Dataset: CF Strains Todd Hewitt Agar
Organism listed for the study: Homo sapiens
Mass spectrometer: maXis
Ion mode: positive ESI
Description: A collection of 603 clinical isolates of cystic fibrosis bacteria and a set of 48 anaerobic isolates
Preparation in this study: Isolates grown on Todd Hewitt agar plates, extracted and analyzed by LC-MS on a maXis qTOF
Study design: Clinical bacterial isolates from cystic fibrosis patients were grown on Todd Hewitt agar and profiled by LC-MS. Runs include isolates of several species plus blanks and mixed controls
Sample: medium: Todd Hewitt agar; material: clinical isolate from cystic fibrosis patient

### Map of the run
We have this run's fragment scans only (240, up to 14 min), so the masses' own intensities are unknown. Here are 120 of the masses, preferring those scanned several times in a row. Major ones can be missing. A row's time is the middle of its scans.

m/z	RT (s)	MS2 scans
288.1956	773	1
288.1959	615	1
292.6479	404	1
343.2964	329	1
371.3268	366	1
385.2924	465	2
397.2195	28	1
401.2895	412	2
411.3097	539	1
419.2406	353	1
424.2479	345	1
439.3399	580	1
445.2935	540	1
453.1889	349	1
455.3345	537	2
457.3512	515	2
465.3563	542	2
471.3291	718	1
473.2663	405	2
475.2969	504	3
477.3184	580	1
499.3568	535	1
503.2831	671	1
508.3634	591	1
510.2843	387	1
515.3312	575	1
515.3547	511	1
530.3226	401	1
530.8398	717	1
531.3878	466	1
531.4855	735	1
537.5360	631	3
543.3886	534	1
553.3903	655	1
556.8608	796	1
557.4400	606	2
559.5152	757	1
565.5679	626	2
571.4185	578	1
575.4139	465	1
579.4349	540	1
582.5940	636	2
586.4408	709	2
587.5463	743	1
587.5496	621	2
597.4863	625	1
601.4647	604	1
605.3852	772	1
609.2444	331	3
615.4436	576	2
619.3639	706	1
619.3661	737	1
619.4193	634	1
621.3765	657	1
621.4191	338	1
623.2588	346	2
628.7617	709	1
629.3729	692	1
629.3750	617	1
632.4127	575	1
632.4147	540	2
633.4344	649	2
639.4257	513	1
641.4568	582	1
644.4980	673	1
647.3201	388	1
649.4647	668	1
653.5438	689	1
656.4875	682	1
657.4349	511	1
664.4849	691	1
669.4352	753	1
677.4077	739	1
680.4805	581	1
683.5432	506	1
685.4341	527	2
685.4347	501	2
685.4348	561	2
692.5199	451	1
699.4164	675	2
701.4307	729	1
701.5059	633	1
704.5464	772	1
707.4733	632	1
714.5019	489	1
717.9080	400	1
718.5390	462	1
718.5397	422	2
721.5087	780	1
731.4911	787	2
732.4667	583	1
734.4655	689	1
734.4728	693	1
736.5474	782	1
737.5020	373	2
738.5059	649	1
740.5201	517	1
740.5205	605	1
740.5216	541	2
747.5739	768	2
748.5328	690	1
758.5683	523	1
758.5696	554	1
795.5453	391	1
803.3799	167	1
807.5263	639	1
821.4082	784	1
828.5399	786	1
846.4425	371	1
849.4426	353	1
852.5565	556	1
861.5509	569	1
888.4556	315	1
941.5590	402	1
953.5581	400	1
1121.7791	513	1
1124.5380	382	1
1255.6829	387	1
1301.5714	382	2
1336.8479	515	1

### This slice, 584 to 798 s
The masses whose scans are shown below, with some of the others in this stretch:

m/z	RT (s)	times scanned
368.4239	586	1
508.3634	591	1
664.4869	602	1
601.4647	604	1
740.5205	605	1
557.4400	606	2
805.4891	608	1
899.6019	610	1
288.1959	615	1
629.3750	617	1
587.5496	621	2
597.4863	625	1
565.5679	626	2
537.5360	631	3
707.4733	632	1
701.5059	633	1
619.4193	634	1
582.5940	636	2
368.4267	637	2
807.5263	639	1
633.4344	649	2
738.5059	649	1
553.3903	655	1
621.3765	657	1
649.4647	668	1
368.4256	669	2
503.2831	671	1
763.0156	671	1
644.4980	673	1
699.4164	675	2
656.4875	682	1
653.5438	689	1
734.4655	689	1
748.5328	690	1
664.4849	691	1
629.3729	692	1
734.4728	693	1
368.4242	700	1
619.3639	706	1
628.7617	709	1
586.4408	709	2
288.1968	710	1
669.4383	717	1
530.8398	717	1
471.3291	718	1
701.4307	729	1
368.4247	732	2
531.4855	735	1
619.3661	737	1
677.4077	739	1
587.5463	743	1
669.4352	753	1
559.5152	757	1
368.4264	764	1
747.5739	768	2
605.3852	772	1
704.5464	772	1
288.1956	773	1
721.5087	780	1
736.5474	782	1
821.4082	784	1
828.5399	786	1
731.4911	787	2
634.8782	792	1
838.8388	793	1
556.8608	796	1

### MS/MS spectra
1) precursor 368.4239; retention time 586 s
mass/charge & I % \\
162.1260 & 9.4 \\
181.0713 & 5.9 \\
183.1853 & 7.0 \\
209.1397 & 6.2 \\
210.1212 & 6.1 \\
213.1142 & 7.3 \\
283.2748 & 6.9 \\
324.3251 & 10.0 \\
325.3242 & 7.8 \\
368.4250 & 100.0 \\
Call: Ion formula probably C25H54N+. A better scan would help confirm this.

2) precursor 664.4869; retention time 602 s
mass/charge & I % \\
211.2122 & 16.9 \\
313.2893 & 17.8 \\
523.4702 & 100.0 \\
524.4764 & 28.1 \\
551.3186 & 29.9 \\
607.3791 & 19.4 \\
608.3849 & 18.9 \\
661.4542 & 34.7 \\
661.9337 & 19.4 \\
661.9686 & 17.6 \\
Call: A weak lead: PE 30:0, C35H70NO8P, [M+H]+. Some main peaks are unassigned, so the spectrum may be mixed.

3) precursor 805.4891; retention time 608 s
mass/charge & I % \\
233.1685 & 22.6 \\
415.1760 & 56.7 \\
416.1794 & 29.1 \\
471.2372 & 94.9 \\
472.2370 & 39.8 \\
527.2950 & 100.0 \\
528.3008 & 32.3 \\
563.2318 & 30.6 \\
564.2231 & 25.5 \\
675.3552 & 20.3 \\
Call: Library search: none. Formula: undetermined.

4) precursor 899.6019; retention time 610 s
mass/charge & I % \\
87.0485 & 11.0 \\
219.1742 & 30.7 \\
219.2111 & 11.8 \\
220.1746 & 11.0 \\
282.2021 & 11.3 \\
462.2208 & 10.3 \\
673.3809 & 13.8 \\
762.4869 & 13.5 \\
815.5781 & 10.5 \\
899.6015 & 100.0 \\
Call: Ion formula probably C56H83O9+. Another ion of the same compound would help confirm this.

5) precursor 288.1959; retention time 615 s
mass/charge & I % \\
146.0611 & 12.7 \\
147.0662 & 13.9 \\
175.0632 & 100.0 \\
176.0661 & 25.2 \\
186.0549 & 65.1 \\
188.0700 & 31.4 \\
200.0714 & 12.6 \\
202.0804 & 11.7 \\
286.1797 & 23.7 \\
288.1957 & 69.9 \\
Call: Ion formula C18H26NO2+; adduct and structure open.

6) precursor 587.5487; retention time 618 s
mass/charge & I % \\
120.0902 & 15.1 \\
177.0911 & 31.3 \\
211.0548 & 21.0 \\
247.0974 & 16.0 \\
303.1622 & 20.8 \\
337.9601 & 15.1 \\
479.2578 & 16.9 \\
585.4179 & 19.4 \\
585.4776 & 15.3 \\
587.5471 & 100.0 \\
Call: Ion formula probably C36H72N2NaO2+. Another ion of the same compound would help confirm this.

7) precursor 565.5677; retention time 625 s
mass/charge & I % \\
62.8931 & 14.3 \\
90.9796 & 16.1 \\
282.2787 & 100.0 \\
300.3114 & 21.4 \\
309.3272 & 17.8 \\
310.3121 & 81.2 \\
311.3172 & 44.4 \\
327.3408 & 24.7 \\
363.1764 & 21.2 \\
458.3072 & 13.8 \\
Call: Ion formula probably C36H73N2O2+. A better scan would help confirm this.

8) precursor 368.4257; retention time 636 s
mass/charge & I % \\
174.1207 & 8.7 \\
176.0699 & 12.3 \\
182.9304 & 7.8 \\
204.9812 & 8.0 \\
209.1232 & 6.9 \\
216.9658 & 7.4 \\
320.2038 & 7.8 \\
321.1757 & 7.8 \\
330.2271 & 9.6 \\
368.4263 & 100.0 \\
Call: Ion formula probably C25H54N+.

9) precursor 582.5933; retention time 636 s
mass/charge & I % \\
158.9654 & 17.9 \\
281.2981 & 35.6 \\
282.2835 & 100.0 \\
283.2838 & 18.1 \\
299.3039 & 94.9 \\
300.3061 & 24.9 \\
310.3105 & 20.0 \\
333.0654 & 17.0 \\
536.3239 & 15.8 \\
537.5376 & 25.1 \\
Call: Ion formula C36H76N3O2+; adduct and structure open. Another ion of the same compound would help confirm this. Some main peaks are unassigned, so the spectrum may be mixed.

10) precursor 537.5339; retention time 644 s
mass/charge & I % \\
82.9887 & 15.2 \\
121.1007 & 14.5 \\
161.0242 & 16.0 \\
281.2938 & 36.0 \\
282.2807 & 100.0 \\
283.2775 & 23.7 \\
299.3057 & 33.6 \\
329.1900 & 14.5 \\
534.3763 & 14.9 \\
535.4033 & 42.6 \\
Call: Ion C34H69N2O2+, likely [M+H]+ of C34H68N2O2; structure open. Some main peaks are unassigned, so the spectrum may be mixed.

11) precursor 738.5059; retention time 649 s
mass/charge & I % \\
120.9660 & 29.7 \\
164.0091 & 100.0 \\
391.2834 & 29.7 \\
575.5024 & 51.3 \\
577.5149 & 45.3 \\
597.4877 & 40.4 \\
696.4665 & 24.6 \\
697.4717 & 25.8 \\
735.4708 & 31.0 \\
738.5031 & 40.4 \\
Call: A weak lead: PE 34:2, C39H74NO8P, [M+Na]+. Another ion of the same compound would help confirm this. Estimated probability 0.61.
Fragment ions:
  697.4717 = C37H71NaO8P+ loss of C2H3N
  738.5031 = C39H74NNaO8P+ precursor

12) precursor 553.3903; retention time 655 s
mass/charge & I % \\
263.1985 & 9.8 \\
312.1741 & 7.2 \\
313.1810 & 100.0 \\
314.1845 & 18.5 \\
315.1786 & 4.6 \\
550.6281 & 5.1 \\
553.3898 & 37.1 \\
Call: Ion formula probably C30H58NaO5S+. Estimated probability 0.71.
Ranked candidates for C30H58O5S [M+Na]+:
  Didodecyl 3,3'-sulphinylbispropionate, CCCCCCCCCCCCOC(=O)CC[S+]([O-])CCC(=O)OCCCCCCCCCCCC: 0.37
  other: 0.63

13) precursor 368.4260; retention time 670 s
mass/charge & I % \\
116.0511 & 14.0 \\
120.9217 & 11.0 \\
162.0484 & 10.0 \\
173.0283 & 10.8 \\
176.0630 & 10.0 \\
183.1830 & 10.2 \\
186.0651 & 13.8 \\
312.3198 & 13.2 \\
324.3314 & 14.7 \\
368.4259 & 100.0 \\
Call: Ion formula probably C25H54N+. A better scan would help confirm this.

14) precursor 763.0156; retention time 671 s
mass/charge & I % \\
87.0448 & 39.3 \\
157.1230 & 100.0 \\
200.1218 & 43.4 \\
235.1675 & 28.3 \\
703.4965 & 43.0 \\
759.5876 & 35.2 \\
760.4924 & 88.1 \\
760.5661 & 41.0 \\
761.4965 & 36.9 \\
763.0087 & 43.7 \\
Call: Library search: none. Formula: undetermined. Small ions: 157.1230 C9H17O2+, 87.0448 C4H7O2+.

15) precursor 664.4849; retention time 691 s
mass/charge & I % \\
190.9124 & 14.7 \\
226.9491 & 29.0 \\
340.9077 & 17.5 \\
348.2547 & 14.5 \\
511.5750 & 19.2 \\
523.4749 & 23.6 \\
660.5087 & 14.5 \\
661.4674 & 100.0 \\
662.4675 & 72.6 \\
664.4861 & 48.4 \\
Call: Ion formula probably C35H71NO8P+. This spectrum alone may not be enough to confirm it.

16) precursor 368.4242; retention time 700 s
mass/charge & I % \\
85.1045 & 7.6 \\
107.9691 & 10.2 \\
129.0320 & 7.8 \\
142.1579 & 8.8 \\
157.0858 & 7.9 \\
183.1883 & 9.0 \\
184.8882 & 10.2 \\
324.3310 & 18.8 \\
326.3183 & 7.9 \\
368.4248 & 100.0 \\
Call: Ion formula C25H54N+; adduct and structure open. A better scan would help confirm this.

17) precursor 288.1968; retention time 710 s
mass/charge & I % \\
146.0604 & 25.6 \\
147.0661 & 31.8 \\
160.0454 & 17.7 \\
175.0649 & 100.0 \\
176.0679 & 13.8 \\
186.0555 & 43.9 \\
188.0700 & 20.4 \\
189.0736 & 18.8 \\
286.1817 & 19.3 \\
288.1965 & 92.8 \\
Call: Ion formula C18H26NO2+; adduct and structure open. Some main peaks are unassigned, so the spectrum may be mixed.

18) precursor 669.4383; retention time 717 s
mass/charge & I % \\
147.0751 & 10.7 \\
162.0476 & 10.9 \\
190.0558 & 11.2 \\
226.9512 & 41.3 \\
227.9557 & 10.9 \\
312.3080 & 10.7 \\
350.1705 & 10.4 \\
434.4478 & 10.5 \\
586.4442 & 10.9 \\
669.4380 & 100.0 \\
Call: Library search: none. Formula: undetermined. Small ions: 147.0751 C5H11N2O3+.

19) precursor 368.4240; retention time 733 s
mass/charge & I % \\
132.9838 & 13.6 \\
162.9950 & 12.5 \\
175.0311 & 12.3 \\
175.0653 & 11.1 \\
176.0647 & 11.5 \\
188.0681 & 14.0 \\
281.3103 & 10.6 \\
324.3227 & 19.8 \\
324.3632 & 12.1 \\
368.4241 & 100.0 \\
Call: Ion formula probably C25H54N+. A better scan would help confirm this.

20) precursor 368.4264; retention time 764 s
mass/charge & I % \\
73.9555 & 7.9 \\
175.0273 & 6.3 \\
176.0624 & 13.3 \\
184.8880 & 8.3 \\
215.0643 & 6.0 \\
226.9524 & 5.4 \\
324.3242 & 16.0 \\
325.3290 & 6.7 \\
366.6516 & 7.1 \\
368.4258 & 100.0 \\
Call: Ion formula probably C25H54N+. A better scan would help confirm this.

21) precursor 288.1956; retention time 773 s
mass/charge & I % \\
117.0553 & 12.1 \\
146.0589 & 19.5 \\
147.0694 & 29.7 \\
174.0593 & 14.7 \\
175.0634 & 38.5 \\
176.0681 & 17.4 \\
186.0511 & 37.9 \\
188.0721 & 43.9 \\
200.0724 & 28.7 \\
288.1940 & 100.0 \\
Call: Ion formula C18H26NO2+; adduct and structure open.

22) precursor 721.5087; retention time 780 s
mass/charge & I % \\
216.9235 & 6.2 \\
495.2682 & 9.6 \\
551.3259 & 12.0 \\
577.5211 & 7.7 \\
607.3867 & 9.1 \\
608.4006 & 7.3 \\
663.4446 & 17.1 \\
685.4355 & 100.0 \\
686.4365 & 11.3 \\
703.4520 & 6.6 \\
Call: Ion formula probably C44H70N2O4P+. Another ion of the same compound would help confirm this. Some main peaks are unassigned, so the spectrum may be mixed.

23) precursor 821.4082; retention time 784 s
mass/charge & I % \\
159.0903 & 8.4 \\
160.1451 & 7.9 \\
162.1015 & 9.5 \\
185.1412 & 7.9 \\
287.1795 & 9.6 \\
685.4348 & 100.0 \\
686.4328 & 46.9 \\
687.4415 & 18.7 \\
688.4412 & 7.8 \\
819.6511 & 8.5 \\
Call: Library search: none. Formula: undetermined. Small ions: 160.1451 C7H18N3O+.

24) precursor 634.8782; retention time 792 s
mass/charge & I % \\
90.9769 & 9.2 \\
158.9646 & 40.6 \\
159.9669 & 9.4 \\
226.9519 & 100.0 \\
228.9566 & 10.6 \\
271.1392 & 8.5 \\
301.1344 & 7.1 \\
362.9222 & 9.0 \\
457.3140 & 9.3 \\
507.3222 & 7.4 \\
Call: Reads as salt cluster ion. A better scan would help confirm this. Estimated probability 0.78.

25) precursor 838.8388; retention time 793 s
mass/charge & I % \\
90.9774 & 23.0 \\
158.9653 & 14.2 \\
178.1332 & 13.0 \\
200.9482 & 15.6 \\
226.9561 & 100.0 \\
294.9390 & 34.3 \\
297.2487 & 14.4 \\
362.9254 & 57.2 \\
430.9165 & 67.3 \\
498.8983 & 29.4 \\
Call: Reads as salt cluster ion. A better scan would help confirm this. Estimated probability 0.69.

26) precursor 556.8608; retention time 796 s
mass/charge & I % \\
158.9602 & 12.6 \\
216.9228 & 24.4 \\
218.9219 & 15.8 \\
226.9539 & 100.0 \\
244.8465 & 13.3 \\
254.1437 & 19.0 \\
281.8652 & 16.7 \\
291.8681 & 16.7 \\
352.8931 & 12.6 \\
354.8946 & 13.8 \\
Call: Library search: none. Ranked ion formulas (unconfirmed): C10H13BrCl2KN2O13+ 0.66. If right, neutral C10H13BrCl2N2O13, [M+K]+.

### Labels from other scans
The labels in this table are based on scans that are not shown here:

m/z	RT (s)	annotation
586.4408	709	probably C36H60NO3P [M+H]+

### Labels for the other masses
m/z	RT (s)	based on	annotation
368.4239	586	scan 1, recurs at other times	tentatively C25H54N+ (perhaps background, or a peak's tail)
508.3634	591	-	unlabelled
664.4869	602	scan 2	tentatively PE 30:0, C35H70NO8P [M+H]+ (the spectrum may be mixed)
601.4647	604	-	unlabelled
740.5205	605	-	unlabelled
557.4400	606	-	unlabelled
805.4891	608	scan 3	unlabelled
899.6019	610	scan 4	tentatively C56H83O9+
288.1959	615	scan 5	probably C18H26NO2+
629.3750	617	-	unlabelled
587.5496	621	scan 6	tentatively C36H72N2NaO2+
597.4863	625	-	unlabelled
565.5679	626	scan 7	tentatively C36H73N2O2+
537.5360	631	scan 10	probably C34H68N2O2 [M+H]+ (the spectrum may be mixed)
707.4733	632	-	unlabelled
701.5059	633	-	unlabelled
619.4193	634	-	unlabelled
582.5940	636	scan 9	probably C36H76N3O2+ (the spectrum may be mixed)
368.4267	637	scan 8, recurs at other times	tentatively C25H54N+ (perhaps background, or a peak's tail)
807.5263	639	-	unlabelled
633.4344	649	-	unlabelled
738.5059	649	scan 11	tentatively PE 34:2, C39H74NO8P [M+Na]+
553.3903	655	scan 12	tentatively C30H58NaO5S+
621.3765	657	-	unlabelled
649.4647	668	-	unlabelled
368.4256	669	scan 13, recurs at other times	tentatively C25H54N+ (perhaps background, or a peak's tail)
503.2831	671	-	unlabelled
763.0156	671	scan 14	unlabelled
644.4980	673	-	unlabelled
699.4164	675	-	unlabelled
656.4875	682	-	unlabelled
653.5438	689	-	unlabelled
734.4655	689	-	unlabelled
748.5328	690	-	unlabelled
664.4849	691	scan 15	tentatively C35H71NO8P+
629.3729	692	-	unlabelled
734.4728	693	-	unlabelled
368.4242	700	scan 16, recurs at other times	probably C25H54N+ (perhaps background, or a peak's tail)
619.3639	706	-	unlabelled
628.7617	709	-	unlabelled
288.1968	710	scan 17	probably C18H26NO2+ (the spectrum may be mixed)
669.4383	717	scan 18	unlabelled
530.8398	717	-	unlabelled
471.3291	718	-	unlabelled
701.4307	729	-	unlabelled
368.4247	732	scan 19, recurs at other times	tentatively C25H54N+ (perhaps background, or a peak's tail)
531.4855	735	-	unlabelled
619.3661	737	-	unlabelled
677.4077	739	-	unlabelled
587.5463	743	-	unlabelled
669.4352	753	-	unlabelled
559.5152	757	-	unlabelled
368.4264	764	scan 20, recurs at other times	tentatively C25H54N+ (perhaps background, or a peak's tail)
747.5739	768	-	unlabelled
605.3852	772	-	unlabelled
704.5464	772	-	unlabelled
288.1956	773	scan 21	probably C18H26NO2+
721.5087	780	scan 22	tentatively C44H70N2O4P+ (the spectrum may be mixed)
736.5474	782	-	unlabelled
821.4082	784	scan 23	unlabelled
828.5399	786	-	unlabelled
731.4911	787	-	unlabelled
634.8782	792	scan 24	probably a salt cluster ion
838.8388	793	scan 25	probably a salt cluster ion
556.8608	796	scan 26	unlabelled